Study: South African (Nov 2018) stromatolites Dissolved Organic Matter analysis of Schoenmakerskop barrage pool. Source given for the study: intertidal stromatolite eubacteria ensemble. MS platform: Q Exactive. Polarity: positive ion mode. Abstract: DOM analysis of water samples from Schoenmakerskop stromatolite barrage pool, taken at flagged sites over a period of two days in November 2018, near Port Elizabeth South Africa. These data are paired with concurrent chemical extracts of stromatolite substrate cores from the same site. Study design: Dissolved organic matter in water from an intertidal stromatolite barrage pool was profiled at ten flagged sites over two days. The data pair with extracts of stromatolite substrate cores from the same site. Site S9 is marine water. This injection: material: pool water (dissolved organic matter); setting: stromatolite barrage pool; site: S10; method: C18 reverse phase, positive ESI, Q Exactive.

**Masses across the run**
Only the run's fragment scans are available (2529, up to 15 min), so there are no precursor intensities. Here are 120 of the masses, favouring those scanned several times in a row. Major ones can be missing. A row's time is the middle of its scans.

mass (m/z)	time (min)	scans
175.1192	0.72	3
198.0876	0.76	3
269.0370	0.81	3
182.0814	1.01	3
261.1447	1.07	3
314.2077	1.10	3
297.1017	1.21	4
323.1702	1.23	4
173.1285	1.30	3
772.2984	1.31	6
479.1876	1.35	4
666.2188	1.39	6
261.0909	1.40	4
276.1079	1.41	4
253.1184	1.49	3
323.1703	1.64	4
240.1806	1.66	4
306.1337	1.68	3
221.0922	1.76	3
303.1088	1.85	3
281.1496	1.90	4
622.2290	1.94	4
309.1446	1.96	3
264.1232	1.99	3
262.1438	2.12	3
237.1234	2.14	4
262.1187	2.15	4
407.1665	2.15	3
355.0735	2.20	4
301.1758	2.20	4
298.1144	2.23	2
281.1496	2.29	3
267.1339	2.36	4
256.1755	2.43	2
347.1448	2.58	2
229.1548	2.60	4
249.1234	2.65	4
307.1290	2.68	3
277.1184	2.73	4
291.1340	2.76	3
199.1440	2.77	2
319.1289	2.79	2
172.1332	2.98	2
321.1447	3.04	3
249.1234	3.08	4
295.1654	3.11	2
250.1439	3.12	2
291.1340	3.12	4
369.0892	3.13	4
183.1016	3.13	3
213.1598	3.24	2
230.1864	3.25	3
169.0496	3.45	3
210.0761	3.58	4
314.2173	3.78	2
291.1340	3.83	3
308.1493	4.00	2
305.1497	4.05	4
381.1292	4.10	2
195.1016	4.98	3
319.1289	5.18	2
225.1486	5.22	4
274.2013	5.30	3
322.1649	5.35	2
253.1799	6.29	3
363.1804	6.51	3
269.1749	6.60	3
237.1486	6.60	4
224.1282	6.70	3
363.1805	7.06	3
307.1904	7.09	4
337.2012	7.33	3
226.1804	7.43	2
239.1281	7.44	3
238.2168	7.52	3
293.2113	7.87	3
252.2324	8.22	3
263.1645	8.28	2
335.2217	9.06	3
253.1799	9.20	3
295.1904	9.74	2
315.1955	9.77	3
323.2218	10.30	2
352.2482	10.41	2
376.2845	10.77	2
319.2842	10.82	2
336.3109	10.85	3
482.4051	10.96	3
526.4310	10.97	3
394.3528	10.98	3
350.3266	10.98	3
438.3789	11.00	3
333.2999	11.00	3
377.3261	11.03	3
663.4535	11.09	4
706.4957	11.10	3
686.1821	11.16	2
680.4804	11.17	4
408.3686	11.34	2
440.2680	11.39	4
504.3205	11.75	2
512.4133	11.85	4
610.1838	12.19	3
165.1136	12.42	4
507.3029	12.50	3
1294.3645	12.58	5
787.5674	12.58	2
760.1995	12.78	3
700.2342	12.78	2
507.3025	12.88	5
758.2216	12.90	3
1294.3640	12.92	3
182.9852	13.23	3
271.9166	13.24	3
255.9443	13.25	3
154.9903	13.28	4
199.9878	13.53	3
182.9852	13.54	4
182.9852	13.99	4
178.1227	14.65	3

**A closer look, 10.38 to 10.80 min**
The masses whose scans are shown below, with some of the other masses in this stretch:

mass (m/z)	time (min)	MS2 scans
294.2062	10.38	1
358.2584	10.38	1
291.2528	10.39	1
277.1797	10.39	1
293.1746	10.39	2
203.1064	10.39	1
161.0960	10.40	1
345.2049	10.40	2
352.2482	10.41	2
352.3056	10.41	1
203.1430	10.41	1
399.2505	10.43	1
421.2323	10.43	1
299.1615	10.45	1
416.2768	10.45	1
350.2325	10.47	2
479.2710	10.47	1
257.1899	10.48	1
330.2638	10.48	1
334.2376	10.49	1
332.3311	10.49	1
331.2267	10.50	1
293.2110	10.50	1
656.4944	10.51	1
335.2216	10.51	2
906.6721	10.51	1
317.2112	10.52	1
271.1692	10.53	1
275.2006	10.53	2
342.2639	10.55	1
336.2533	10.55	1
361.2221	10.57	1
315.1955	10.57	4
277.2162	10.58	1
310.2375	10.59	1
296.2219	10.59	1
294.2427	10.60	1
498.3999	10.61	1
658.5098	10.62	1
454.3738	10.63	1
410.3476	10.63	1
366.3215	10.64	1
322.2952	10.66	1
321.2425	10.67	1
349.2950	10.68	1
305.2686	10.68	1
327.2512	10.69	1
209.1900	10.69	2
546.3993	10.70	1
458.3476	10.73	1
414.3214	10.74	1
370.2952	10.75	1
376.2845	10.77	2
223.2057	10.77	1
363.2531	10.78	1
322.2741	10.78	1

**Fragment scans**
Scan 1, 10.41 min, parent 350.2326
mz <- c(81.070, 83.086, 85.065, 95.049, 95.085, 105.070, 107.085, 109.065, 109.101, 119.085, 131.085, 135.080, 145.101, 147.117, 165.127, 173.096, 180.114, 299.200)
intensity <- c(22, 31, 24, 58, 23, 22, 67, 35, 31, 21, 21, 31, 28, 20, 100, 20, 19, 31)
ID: C20H32NO4+; most likely C20H28O4 as [M+NH4]+. No structure assigned.
Assigned peaks:
- 180.114 C11H16O2+•
- 173.096 C12H13O+
- 165.127 C11H17O+
- 147.117 C11H15+
- 145.101 C11H13+
- 135.080 C9H11O+
- 131.085 C10H11+
- 119.085 C9H11+
- 109.101 C8H13+
- 109.065 C7H9O+
- 107.085 C8H11+
- 105.070 C8H9+
- 95.085 C7H11+
- 95.049 C6H7O+
- 85.065 C5H9O+
- 83.086 C6H11+
- 81.070 C6H9+

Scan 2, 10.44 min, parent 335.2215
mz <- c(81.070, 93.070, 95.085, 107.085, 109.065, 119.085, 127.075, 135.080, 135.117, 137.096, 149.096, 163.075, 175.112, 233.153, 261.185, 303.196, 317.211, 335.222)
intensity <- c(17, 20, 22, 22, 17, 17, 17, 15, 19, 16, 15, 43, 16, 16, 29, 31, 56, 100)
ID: The ion is C20H31O4+.
Assigned peaks:
- 335.222 C20H31O4+ precursor
- 317.211 C20H29O3+ (H2O lost)
- 303.196 C19H27O3+ (CH4O lost)
- 261.185 C17H25O2+ (C3H6O2 lost)
- 233.153 C15H21O2+
- 175.112 C12H15O+
- 163.075 C10H11O2+
- 149.096 C10H13O+
- 137.096 C9H13O+
- 135.117 C10H15+
- 135.080 C9H11O+
- 127.075 C7H11O2+
- 119.085 C9H11+
- 109.065 C7H9O+
- 107.085 C8H11+
- 95.085 C7H11+
- 93.070 C7H9+
- 81.070 C6H9+

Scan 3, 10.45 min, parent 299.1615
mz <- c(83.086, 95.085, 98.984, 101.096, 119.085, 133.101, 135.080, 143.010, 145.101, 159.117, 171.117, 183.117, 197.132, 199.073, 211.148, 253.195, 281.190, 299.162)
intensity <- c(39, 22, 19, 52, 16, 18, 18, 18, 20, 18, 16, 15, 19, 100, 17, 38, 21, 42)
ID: The ion is C17H24NaO3+. Another ion of the same compound would help confirm this.
Assigned peaks:
- 299.162 C17H24NaO3+ precursor
- 211.148 C16H19+
- 199.073 C11H12NaO2+
- 197.132 C15H17+
- 183.117 C14H15+
- 171.117 C13H15+
- 159.117 C12H15+
- 145.101 C11H13+
- 143.010 C7H4NaO2+
- 135.080 C9H11O+
- 133.101 C10H13+
- 119.085 C9H11+
- 101.096 C6H13O+
- 95.085 C7H11+
- 83.086 C6H11+

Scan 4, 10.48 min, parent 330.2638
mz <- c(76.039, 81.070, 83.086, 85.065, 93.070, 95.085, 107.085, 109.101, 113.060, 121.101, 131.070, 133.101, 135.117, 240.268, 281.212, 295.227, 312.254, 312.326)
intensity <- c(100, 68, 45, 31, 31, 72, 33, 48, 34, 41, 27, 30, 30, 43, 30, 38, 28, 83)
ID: C18H36NO4+; most likely C18H35NO4 as [M+H]+. No structure assigned.
Assigned peaks:
- 295.227 C18H31O3+ (H2O + NH3 lost)
- 281.212 C17H29O3+
- 240.268 C16H34N+ (C2H2O4 lost)
- 135.117 C10H15+
- 133.101 C10H13+
- 131.070 C6H11O3+
- 113.060 C6H9O2+
- 109.101 C8H13+
- 107.085 C8H11+
- 95.085 C7H11+
- 93.070 C7H9+
- 85.065 C5H9O+
- 83.086 C6H11+
- 81.070 C6H9+
- 76.039 C2H6NO2+

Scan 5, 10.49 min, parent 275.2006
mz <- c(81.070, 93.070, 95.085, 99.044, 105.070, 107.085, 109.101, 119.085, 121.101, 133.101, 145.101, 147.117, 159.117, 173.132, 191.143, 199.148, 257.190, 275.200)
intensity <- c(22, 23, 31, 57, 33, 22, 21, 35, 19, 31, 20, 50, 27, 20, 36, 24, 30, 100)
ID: The ion is C18H27O2+.
Assigned peaks:
- 275.200 C18H27O2+ precursor
- 257.190 C18H25O+ (H2O lost)
- 199.148 C15H19+ (C3H8O2 lost)
- 191.143 C13H19O+ (C5H8O lost)
- 173.132 C13H17+
- 159.117 C12H15+
- 147.117 C11H15+
- 145.101 C11H13+
- 133.101 C10H13+
- 119.085 C9H11+
- 109.101 C8H13+
- 107.085 C8H11+
- 105.070 C8H9+
- 99.044 C5H7O2+
- 95.085 C7H11+
- 93.070 C7H9+
- 81.070 C6H9+

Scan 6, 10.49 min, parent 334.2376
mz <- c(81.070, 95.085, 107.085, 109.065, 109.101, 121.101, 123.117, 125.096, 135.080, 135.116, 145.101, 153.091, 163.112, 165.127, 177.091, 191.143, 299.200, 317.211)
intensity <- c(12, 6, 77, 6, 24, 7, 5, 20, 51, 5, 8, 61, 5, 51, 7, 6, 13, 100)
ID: The ion is C20H32NO3+.
Assigned peaks:
- 317.211 C20H29O3+ (NH3 lost)
- 299.200 C20H27O2+ (H2O + NH3 lost)
- 191.143 C13H19O+
- 177.091 C11H13O2+
- 165.127 C11H17O+
- 163.112 C11H15O+
- 153.091 C9H13O2+
- 145.101 C11H13+
- 135.116 C10H15+
- 135.080 C9H11O+
- 125.096 C8H13O+
- 123.117 C9H15+
- 109.101 C8H13+
- 109.065 C7H9O+
- 107.085 C8H11+
- 95.085 C7H11+
- 81.070 C6H9+

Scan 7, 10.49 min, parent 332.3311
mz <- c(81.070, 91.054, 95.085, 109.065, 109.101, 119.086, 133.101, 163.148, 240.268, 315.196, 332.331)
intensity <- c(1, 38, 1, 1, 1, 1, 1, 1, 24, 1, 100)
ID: The ion is C23H42N+. Likely class: Benzene and substituted derivatives.
Assigned peaks:
- 332.331 C23H42N+ precursor
- 240.268 C16H34N+ (C7H8 lost)
- 91.054 C7H7+

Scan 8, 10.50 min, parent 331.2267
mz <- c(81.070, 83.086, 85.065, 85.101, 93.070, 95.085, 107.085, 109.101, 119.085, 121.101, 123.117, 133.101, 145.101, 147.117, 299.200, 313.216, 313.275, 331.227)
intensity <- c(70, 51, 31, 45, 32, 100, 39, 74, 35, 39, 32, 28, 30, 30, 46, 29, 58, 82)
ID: The ion is C21H31O3+.
Assigned peaks:
- 331.227 C21H31O3+ precursor
- 313.216 C21H29O2+ (H2O lost)
- 299.200 C20H27O2+ (CH4O lost)
- 147.117 C11H15+
- 145.101 C11H13+
- 133.101 C10H13+
- 123.117 C9H15+
- 119.085 C9H11+
- 109.101 C8H13+
- 107.085 C8H11+
- 95.085 C7H11+
- 93.070 C7H9+
- 85.101 C6H13+
- 85.065 C5H9O+
- 83.086 C6H11+
- 81.070 C6H9+

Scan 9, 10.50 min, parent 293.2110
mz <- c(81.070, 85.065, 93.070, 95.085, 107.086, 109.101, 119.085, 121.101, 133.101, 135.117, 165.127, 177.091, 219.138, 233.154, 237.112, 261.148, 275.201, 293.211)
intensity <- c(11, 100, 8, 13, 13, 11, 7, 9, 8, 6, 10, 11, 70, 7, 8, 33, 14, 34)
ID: The ion is C18H29O3+.
Assigned peaks:
- 293.211 C18H29O3+ precursor
- 275.201 C18H27O2+ (H2O lost)
- 233.154 C15H21O2+ (C3H8O lost)
- 219.138 C14H19O2+ (C4H10O lost)
- 177.091 C11H13O2+
- 165.127 C11H17O+
- 135.117 C10H15+
- 133.101 C10H13+
- 119.085 C9H11+
- 109.101 C8H13+
- 107.086 C8H11+
- 95.085 C7H11+
- 93.070 C7H9+
- 85.065 C5H9O+
- 81.070 C6H9+

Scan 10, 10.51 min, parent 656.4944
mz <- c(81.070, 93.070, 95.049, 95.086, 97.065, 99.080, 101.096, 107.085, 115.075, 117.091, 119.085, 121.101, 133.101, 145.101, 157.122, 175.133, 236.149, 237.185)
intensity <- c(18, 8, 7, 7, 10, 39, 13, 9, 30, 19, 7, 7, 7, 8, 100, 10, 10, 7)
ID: C33H70NO11+; most likely C33H66O11 as [M+NH4]+. No structure assigned.
Assigned peaks:
- 237.185 C15H25O2+
- 236.149 C10H22NO5+
- 175.133 C9H19O3+
- 157.122 C9H17O2+
- 145.101 C11H13+
- 133.101 C10H13+
- 119.085 C9H11+
- 117.091 C6H13O2+
- 115.075 C6H11O2+
- 107.085 C8H11+
- 101.096 C6H13O+
- 99.080 C6H11O+
- 97.065 C6H9O+
- 95.086 C7H11+
- 95.049 C6H7O+
- 93.070 C7H9+
- 81.070 C6H9+
Ranked candidates for C33H66O11 [M+NH4]+:
- C=CCOCC(C)OCC(C)OCC(C)OCC(C)OCC(C)OCC(C)OCC(C)OCC(C)OCC(C)OCC(C)O (in silico) 7%
- C=CCOC(C)COC(C)COC(C)COC(C)COC(C)COC(C)COC(C)COC(C)COC(C)COC(C)CO (in silico) 4%
- something else 89%

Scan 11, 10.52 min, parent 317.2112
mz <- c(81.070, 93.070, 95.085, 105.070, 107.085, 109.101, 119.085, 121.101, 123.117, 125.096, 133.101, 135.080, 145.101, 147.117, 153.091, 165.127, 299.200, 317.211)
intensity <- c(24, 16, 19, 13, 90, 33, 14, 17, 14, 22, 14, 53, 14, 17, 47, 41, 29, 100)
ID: Level 3: related to the [M+H]+ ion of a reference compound, CC1=C(CCC(C)CC(=O)O)C2(C)CCCC(C)(C)C2C(=O)C1, with -H4 (-4.0313 Da). That gives C20H28O3 ([M+H]+). The formula is firmer than the structure.
Assigned peaks:
- 317.211 C20H29O3+ precursor
- 299.200 C20H27O2+ (H2O lost)
- 165.127 C11H17O+
- 147.117 C11H15+
- 145.101 C11H13+
- 135.080 C9H11O+
- 133.101 C10H13+
- 123.117 C9H15+
- 119.085 C9H11+
- 109.101 C8H13+
- 107.085 C8H11+
- 105.070 C8H9+
- 95.085 C7H11+
- 93.070 C7H9+
- 81.070 C6H9+

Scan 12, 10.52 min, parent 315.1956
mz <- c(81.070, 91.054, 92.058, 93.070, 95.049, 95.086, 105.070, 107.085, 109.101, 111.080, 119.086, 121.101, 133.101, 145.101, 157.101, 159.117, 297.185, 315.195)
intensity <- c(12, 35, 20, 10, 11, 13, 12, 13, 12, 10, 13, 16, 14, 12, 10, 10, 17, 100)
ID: The ion is C20H27O3+.
Assigned peaks:
- 315.195 C20H27O3+ precursor
- 297.185 C20H25O2+ (H2O lost)
- 159.117 C12H15+
- 157.101 C12H13+
- 145.101 C11H13+
- 133.101 C10H13+
- 119.086 C9H11+
- 111.080 C7H11O+
- 109.101 C8H13+
- 107.085 C8H11+
- 105.070 C8H9+
- 95.086 C7H11+
- 95.049 C6H7O+
- 93.070 C7H9+
- 91.054 C7H7+
- 81.070 C6H9+
Ranked candidates for C20H26O3 [M+H]+:
- 4-Oxoretinoic acid, CC(C=CC1=C(C)C(=O)CCC1(C)C)=CC=CC(C)=CC(=O)O 16%
- 4-Oxo-13-cis-retinoate, CC(C=CC1=C(C)CCC(=O)C1(C)C)=CC=CC(C)=CC(=O)O 5%
- something else 79%

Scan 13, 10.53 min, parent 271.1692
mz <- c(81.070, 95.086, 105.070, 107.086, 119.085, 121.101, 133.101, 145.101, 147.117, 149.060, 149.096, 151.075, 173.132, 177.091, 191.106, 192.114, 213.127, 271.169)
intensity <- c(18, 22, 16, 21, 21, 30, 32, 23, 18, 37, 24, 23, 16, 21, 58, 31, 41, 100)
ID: The ion is C18H23O2+.
Assigned peaks:
- 271.169 C18H23O2+ precursor
- 213.127 C15H17O+ (C3H6O lost)
- 192.114 C12H16O2+•
- 191.106 C12H15O2+ (C6H8 lost)
- 177.091 C11H13O2+ (C7H10 lost)
- 173.132 C13H17+ (C5H6O2 lost)
- 151.075 C9H11O2+
- 149.096 C10H13O+
- 149.060 C9H9O2+
- 147.117 C11H15+
- 145.101 C11H13+
- 133.101 C10H13+
- 119.085 C9H11+
- 107.086 C8H11+
- 105.070 C8H9+
- 95.086 C7H11+
- 81.070 C6H9+

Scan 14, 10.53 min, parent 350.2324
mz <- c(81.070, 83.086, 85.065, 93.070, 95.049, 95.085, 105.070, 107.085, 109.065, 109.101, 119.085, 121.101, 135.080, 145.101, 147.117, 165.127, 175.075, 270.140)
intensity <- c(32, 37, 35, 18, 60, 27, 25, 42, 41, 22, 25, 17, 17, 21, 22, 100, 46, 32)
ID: C20H32NO4+; most likely C20H28O4 as [M+NH4]+. No structure assigned.
Assigned peaks:
- 175.075 C11H11O2+
- 165.127 C11H17O+
- 147.117 C11H15+
- 145.101 C11H13+
- 135.080 C9H11O+
- 119.085 C9H11+
- 109.101 C8H13+
- 109.065 C7H9O+
- 107.085 C8H11+
- 105.070 C8H9+
- 95.085 C7H11+
- 95.049 C6H7O+
- 93.070 C7H9+
- 85.065 C5H9O+
- 83.086 C6H11+
- 81.070 C6H9+

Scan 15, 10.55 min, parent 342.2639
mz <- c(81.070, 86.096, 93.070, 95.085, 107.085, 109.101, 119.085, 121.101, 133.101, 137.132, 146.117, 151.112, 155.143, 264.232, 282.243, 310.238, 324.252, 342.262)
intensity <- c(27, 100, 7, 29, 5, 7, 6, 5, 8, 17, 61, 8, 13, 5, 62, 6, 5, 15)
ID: The ion is C19H36NO4+.
Assigned peaks:
- 342.262 C19H36NO4+ precursor
- 324.252 C19H34NO3+ (H2O lost)
- 310.238 C18H32NO3+ (CH4O lost)
- 282.243 C17H32NO2+ (C2H4O2 lost)
- 264.232 C17H30NO+ (C2H6O3 lost)
- 155.143 C10H19O+
- 151.112 C10H15O+
- 146.117 C7H16NO2+
- 137.132 C10H17+
- 133.101 C10H13+
- 119.085 C9H11+
- 109.101 C8H13+
- 107.085 C8H11+
- 95.085 C7H11+
- 93.070 C7H9+
- 86.096 C5H12N+
- 81.070 C6H9+

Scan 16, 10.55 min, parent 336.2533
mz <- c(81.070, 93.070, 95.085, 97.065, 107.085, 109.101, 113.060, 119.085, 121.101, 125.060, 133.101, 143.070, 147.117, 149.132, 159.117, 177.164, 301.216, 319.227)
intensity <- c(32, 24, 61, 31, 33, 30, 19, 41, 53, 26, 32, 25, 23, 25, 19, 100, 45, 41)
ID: The ion is C20H34NO3+.
Assigned peaks:
- 319.227 C20H31O3+ (NH3 lost)
- 301.216 C20H29O2+ (H2O + NH3 lost)
- 177.164 C13H21+
- 159.117 C12H15+
- 149.132 C11H17+
- 147.117 C11H15+
- 143.070 C7H11O3+
- 133.101 C10H13+
- 125.060 C7H9O2+
- 119.085 C9H11+
- 113.060 C6H9O2+
- 109.101 C8H13+
- 107.085 C8H11+
- 97.065 C6H9O+
- 95.085 C7H11+
- 93.070 C7H9+
- 81.070 C6H9+

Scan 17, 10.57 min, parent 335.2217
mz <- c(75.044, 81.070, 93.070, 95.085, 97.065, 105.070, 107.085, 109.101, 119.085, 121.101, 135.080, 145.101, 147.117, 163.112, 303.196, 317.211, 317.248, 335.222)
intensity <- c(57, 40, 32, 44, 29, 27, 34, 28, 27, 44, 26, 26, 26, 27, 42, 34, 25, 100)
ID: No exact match. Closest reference: FA 18:2;O3 ([M+H-2H2O]+ 293.2111), shifted by +42.0106 (+C2H2O). That gives C20H31O4+. The scaffold is a hypothesis.
Assigned peaks:
- 335.222 C20H31O4+ precursor
- 317.211 C20H29O3+ (H2O lost)
- 163.112 C11H15O+
- 147.117 C11H15+
- 145.101 C11H13+
- 135.080 C9H11O+
- 119.085 C9H11+
- 109.101 C8H13+
- 107.085 C8H11+
- 105.070 C8H9+
- 97.065 C6H9O+
- 95.085 C7H11+
- 93.070 C7H9+
- 81.070 C6H9+

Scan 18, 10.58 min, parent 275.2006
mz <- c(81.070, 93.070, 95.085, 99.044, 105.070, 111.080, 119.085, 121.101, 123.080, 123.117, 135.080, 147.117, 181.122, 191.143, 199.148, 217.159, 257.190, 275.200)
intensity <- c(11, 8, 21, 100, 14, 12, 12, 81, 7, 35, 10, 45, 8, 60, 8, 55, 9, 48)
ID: The ion is C18H27O2+.
Assigned peaks:
- 275.200 C18H27O2+ precursor
- 257.190 C18H25O+ (H2O lost)
- 217.159 C15H21O+ (C3H6O lost)
- 199.148 C15H19+ (C3H8O2 lost)
- 191.143 C13H19O+ (C5H8O lost)
- 181.122 C11H17O2+ (C7H10 lost)
- 147.117 C11H15+
- 135.080 C9H11O+
- 123.117 C9H15+
- 123.080 C8H11O+
- 119.085 C9H11+
- 111.080 C7H11O+
- 105.070 C8H9+
- 99.044 C5H7O2+
- 95.085 C7H11+
- 93.070 C7H9+
- 81.070 C6H9+

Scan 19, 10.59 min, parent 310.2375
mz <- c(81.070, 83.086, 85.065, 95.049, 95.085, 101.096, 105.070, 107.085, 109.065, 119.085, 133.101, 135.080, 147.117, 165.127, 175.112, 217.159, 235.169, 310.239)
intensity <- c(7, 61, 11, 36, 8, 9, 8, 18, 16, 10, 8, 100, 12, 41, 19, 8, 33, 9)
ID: C18H32NO3+; most likely C18H28O3 as [M+NH4]+. No structure assigned.
Assigned peaks:
- 310.239 C18H32NO3+ precursor
- 235.169 C15H23O2+ (C3H9NO lost)
- 217.159 C15H21O+
- 165.127 C11H17O+
- 147.117 C11H15+
- 135.080 C9H11O+
- 133.101 C10H13+
- 119.085 C9H11+
- 109.065 C7H9O+
- 107.085 C8H11+
- 105.070 C8H9+
- 101.096 C6H13O+
- 95.085 C7H11+
- 95.049 C6H7O+
- 85.065 C5H9O+
- 83.086 C6H11+
- 81.070 C6H9+

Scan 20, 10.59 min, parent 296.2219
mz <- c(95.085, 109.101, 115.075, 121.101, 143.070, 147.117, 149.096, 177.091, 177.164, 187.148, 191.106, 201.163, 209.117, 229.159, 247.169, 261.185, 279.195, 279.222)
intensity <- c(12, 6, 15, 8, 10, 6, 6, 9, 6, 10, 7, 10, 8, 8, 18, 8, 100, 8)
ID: The ion is C17H30NO3+.
Assigned peaks:
- 279.195 C17H27O3+ (NH3 lost)
- 261.185 C17H25O2+ (H2O + NH3 lost)
- 247.169 C16H23O2+
- 229.159 C16H21O+
- 209.117 C12H17O3+ (C5H13N lost)
- 201.163 C15H21+
- 187.148 C14H19+
- 177.164 C13H21+
- 149.096 C10H13O+
- 147.117 C11H15+
- 143.070 C7H11O3+
- 115.075 C6H11O2+
- 109.101 C8H13+
- 95.085 C7H11+

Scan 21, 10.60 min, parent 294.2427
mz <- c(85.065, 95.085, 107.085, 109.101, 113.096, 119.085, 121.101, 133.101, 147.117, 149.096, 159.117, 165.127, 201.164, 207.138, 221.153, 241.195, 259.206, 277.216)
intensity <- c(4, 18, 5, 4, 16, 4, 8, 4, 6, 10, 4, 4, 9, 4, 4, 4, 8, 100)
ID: Level 3: related to the [M+NH4]+ ion of 5-(1,2,4a,5-tetramethyl-7-oxo-3,4,8,8a-tetrahydro-2H-naphthalen-1-yl)-3-methylpentanoic acid, CC1=CC(=O)CC2C1(C)CCC(C)C2(C)CCC(C)CC(=O)O, with -C2H4O (-44.0262 Da). Likely C18H28O2, observed as [M+NH4]+. The scaffold is a hypothesis.
Assigned peaks:
- 277.216 C18H29O2+ (NH3 lost)
- 259.206 C18H27O+ (H2O + NH3 lost)
- 241.195 C18H25+ (2 H2O + NH3 lost)
- 221.153 C14H21O2+ (C4H11N lost)
- 207.138 C13H19O2+ (C5H13N lost)
- 201.164 C15H21+
- 165.127 C11H17O+
- 159.117 C12H15+
- 149.096 C10H13O+
- 147.117 C11H15+
- 133.101 C10H13+
- 119.085 C9H11+
- 109.101 C8H13+
- 107.085 C8H11+
- 95.085 C7H11+

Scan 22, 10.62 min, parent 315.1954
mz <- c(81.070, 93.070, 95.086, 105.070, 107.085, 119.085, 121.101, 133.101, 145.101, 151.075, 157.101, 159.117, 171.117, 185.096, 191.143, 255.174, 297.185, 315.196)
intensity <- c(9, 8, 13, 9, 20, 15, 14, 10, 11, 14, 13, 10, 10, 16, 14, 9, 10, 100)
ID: The ion is C20H27O3+.
Assigned peaks:
- 315.196 C20H27O3+ precursor
- 297.185 C20H25O2+ (H2O lost)
- 255.174 C18H23O+ (C2H4O2 lost)
- 191.143 C13H19O+
- 185.096 C13H13O+
- 171.117 C13H15+
- 159.117 C12H15+
- 157.101 C12H13+
- 151.075 C9H11O2+
- 145.101 C11H13+
- 133.101 C10H13+
- 119.085 C9H11+
- 107.085 C8H11+
- 105.070 C8H9+
- 95.086 C7H11+
- 93.070 C7H9+
- 81.070 C6H9+

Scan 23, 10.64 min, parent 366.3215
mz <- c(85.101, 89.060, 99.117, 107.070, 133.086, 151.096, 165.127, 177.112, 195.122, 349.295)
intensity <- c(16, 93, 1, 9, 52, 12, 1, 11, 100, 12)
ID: C19H44NO5+; most likely C19H40O5 as [M+NH4]+. No structure assigned. Likely class: Organooxygen compounds.
Assigned peaks:
- 349.295 C19H41O5+ (NH3 lost)
- 195.122 C8H19O5+
- 151.096 C6H15O4+
- 107.070 C4H11O3+
- 85.101 C6H13+
Ranked candidates for C19H40O5 [M+NH4]+:
- 2-[2-[2-(2-undecoxyethoxy)ethoxy]ethoxy]ethanol, CCCCCCCCCCCOCCOCCOCCOCCO 49%
- something else 51%

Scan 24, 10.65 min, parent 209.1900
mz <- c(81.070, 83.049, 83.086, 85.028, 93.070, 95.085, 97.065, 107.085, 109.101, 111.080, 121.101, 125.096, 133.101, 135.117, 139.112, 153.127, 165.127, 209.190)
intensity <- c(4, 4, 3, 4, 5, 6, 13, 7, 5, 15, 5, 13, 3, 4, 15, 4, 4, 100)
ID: C14H25O+; most likely C14H24O as [M+H]+. No structure assigned.
Assigned peaks:
- 209.190 C14H25O+ precursor
- 165.127 C11H17O+ (C3H8 lost)
- 153.127 C10H17O+ (C4H8 lost)
- 139.112 C9H15O+ (C5H10 lost)
- 135.117 C10H15+ (C4H10O lost)
- 125.096 C8H13O+ (C6H12 lost)
- 111.080 C7H11O+ (C7H14 lost)
- 109.101 C8H13+
- 107.085 C8H11+
- 97.065 C6H9O+
- 95.085 C7H11+
- 93.070 C7H9+
- 83.086 C6H11+
- 83.049 C5H7O+
- 81.070 C6H9+

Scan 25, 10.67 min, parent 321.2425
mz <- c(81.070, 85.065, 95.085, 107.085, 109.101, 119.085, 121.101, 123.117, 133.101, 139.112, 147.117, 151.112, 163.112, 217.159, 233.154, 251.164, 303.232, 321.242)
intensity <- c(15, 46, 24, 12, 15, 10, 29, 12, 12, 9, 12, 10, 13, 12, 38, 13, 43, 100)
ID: The ion is C20H33O3+.
Assigned peaks:
- 321.242 C20H33O3+ precursor
- 303.232 C20H31O2+ (H2O lost)
- 251.164 C15H23O3+ (C5H10 lost)
- 233.154 C15H21O2+ (C5H12O lost)
- 217.159 C15H21O+
- 163.112 C11H15O+
- 151.112 C10H15O+
- 147.117 C11H15+
- 139.112 C9H15O+
- 133.101 C10H13+
- 123.117 C9H15+
- 119.085 C9H11+
- 109.101 C8H13+
- 107.085 C8H11+
- 95.085 C7H11+
- 85.065 C5H9O+
- 81.070 C6H9+

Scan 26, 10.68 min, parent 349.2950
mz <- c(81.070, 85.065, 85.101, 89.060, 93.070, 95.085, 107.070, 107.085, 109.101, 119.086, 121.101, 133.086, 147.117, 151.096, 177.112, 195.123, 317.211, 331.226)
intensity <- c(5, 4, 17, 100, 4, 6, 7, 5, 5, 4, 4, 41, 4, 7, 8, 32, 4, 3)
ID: Comes out with scan 23, and the two masses fit one molecule, C19H40O5, as [M+NH4]+ there and [M+H]+ here. [M+H]+ of C19H40O5; a weak lead is 2-[2-[2-(2-undecoxyethoxy)ethoxy]ethoxy]ethanol, CCCCCCCCCCCOCCOCCOCCOCCO or something close to it.
Assigned peaks:
- 195.123 C8H19O5+
- 151.096 C6H15O4+
- 119.086 C9H11+
- 109.101 C8H13+
- 107.085 C8H11+
- 107.070 C4H11O3+
- 95.085 C7H11+
- 85.101 C6H13+
- 81.070 C6H9+

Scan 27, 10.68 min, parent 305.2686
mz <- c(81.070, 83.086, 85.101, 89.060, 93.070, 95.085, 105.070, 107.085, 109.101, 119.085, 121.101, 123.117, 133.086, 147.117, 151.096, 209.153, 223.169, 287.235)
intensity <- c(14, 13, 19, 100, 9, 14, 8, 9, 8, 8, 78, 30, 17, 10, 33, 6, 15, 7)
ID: [M+H]+ of C17H36O4; a weak lead is 2-[2-(2-undecoxyethoxy)ethoxy]ethanol, CCCCCCCCCCCOCCOCCOCCO or something close to it.
Assigned peaks:
- 151.096 C6H15O4+
- 147.117 C11H15+
- 123.117 C9H15+
- 119.085 C9H11+
- 109.101 C8H13+
- 107.085 C8H11+
- 105.070 C8H9+
- 95.085 C7H11+
- 93.070 C7H9+
- 85.101 C6H13+
- 83.086 C6H11+
- 81.070 C6H9+

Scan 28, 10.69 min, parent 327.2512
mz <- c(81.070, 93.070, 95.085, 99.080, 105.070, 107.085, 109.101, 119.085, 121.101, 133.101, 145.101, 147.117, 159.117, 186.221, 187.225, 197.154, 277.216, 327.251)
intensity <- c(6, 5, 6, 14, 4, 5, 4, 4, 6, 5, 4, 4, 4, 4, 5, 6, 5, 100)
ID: Appears at about the same time as scan 27, and the two masses fit one molecule, C17H36O4, as [M+H]+ there and [M+Na]+ here. The ion is then C17H36NaO4+.
Assigned peaks:
- 327.251 C17H36NaO4+ precursor
- 147.117 C11H15+
- 133.101 C10H13+
- 119.085 C9H11+
- 109.101 C8H13+
- 107.085 C8H11+
- 105.070 C8H9+
- 99.080 C6H11O+
- 95.085 C7H11+
- 93.070 C7H9+
- 81.070 C6H9+

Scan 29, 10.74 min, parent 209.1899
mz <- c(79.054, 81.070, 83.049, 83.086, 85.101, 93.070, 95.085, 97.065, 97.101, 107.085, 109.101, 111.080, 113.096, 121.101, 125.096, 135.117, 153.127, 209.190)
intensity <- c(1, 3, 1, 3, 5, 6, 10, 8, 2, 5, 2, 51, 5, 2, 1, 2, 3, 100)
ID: The ion is C14H25O+.
Assigned peaks:
- 209.190 C14H25O+ precursor
- 153.127 C10H17O+ (C4H8 lost)
- 135.117 C10H15+ (C4H10O lost)
- 113.096 C7H13O+ (C7H12 lost)
- 111.080 C7H11O+ (C7H14 lost)
- 109.101 C8H13+
- 107.085 C8H11+
- 97.065 C6H9O+
- 95.085 C7H11+
- 93.070 C7H9+
- 85.101 C6H13+
- 83.086 C6H11+
- 81.070 C6H9+

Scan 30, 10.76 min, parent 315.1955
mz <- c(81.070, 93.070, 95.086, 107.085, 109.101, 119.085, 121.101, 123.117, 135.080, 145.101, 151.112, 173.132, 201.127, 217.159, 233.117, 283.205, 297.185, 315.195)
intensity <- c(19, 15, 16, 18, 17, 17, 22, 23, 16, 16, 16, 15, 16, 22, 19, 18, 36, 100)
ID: The ion is C20H27O3+.
Assigned peaks:
- 315.195 C20H27O3+ precursor
- 297.185 C20H25O2+ (H2O lost)
- 233.117 C14H17O3+ (C6H10 lost)
- 217.159 C15H21O+ (C5H6O2 lost)
- 201.127 C14H17O+
- 173.132 C13H17+
- 151.112 C10H15O+
- 145.101 C11H13+
- 135.080 C9H11O+
- 123.117 C9H15+
- 119.085 C9H11+
- 109.101 C8H13+
- 107.085 C8H11+
- 95.086 C7H11+
- 93.070 C7H9+
- 81.070 C6H9+

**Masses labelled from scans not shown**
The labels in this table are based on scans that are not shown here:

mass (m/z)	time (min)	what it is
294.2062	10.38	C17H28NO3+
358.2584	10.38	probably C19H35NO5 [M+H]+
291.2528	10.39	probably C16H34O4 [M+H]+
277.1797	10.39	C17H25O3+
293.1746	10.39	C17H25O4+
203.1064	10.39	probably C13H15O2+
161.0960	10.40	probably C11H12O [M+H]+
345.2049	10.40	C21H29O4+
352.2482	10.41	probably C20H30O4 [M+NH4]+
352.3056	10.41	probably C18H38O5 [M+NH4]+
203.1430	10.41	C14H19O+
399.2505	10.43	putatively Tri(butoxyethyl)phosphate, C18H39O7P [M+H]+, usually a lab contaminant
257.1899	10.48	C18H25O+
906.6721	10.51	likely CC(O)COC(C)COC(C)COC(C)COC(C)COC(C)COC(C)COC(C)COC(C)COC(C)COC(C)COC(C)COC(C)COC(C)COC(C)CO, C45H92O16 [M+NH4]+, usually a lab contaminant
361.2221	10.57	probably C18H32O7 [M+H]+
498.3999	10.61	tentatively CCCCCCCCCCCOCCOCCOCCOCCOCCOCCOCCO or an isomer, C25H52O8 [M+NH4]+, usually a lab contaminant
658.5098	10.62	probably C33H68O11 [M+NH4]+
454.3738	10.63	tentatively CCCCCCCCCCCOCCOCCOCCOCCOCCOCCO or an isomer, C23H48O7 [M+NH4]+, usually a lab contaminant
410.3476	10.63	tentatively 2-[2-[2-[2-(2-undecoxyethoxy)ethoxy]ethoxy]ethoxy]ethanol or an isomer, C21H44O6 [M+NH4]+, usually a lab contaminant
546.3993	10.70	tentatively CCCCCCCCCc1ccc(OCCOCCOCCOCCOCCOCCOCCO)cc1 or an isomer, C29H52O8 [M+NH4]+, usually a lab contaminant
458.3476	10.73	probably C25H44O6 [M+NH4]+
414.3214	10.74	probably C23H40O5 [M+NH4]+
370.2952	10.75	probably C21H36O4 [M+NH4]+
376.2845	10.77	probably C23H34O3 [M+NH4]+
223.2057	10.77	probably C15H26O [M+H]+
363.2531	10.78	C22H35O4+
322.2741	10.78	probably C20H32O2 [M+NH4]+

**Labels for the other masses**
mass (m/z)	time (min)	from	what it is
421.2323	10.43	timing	probably [M+Na]+ of the molecule that gives 399.2505 (putatively Tri(butoxyethyl)phosphate), usually a lab contaminant
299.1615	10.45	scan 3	probably C17H24NaO3+
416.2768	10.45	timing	probably [M+NH4]+ of the molecule that gives 399.2505 (putatively Tri(butoxyethyl)phosphate), usually a lab contaminant
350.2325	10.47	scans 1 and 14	probably C20H28O4 [M+NH4]+
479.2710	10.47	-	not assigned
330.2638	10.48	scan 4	probably C18H35NO4 [M+H]+
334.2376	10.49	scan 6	C20H32NO3+
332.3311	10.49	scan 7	C23H42N+
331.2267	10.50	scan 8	C21H31O3+
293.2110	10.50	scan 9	C18H29O3+
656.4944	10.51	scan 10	probably C33H66O11 [M+NH4]+
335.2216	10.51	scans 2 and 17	C20H31O4+
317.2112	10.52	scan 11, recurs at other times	probably C20H28O3 [M+H]+ (perhaps background, or a peak's tail)
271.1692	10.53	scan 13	C18H23O2+
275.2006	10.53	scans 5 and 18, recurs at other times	C18H27O2+ (perhaps background, or a peak's tail)
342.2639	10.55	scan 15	C19H36NO4+
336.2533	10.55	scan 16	C20H34NO3+
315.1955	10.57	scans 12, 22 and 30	C20H27O3+
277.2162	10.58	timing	probably [M+H]+ of the molecule that gives 294.2427 (C18H28O2)
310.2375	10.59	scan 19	probably C18H28O3 [M+NH4]+
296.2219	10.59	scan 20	C17H30NO3+
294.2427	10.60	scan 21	probably C18H28O2 [M+NH4]+
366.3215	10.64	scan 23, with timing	probably [M+NH4]+ of the molecule that gives 349.2950 (C19H40O5), usually a lab contaminant
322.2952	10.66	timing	probably [M+NH4]+ of the molecule that gives 305.2686 (tentatively 2-[2-(2-undecoxyethoxy)ethoxy]ethanol or an isomer), usually a lab contaminant
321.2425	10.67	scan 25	C20H33O3+
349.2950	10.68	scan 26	tentatively 2-[2-[2-(2-undecoxyethoxy)ethoxy]ethoxy]ethanol or an isomer, C19H40O5 [M+H]+, usually a lab contaminant
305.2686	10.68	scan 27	tentatively 2-[2-(2-undecoxyethoxy)ethoxy]ethanol or an isomer, C17H36O4 [M+H]+, usually a lab contaminant
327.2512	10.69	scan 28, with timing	probably [M+Na]+ of the molecule that gives 305.2686 (tentatively 2-[2-(2-undecoxyethoxy)ethoxy]ethanol or an isomer), usually a lab contaminant
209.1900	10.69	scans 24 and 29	probably C14H24O [M+H]+

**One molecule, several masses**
- At 10.43 min, 3 masses probably come from one molecule, putatively Tri(butoxyethyl)phosphate (C18H39O7P), usually a lab contaminant: 399.2505 [M+H]+, 421.2323 [M+Na]+ and 416.2768 [M+NH4]+.
- At 10.60 min, 2 masses probably come from one molecule, C18H28O2: 294.2427 [M+NH4]+ and 277.2162 [M+H]+.
- At 10.68 min, 2 masses probably come from one molecule, tentatively 2-[2-[2-(2-undecoxyethoxy)ethoxy]ethoxy]ethanol or an isomer (C19H40O5), usually a lab contaminant: 349.2950 [M+H]+ and 366.3215 [M+NH4]+.
- At 10.68 min, 3 masses probably come from one molecule, tentatively 2-[2-(2-undecoxyethoxy)ethoxy]ethanol or an isomer (C17H36O4), usually a lab contaminant: 305.2686 [M+H]+, 327.2512 [M+Na]+ and 322.2952 [M+NH4]+.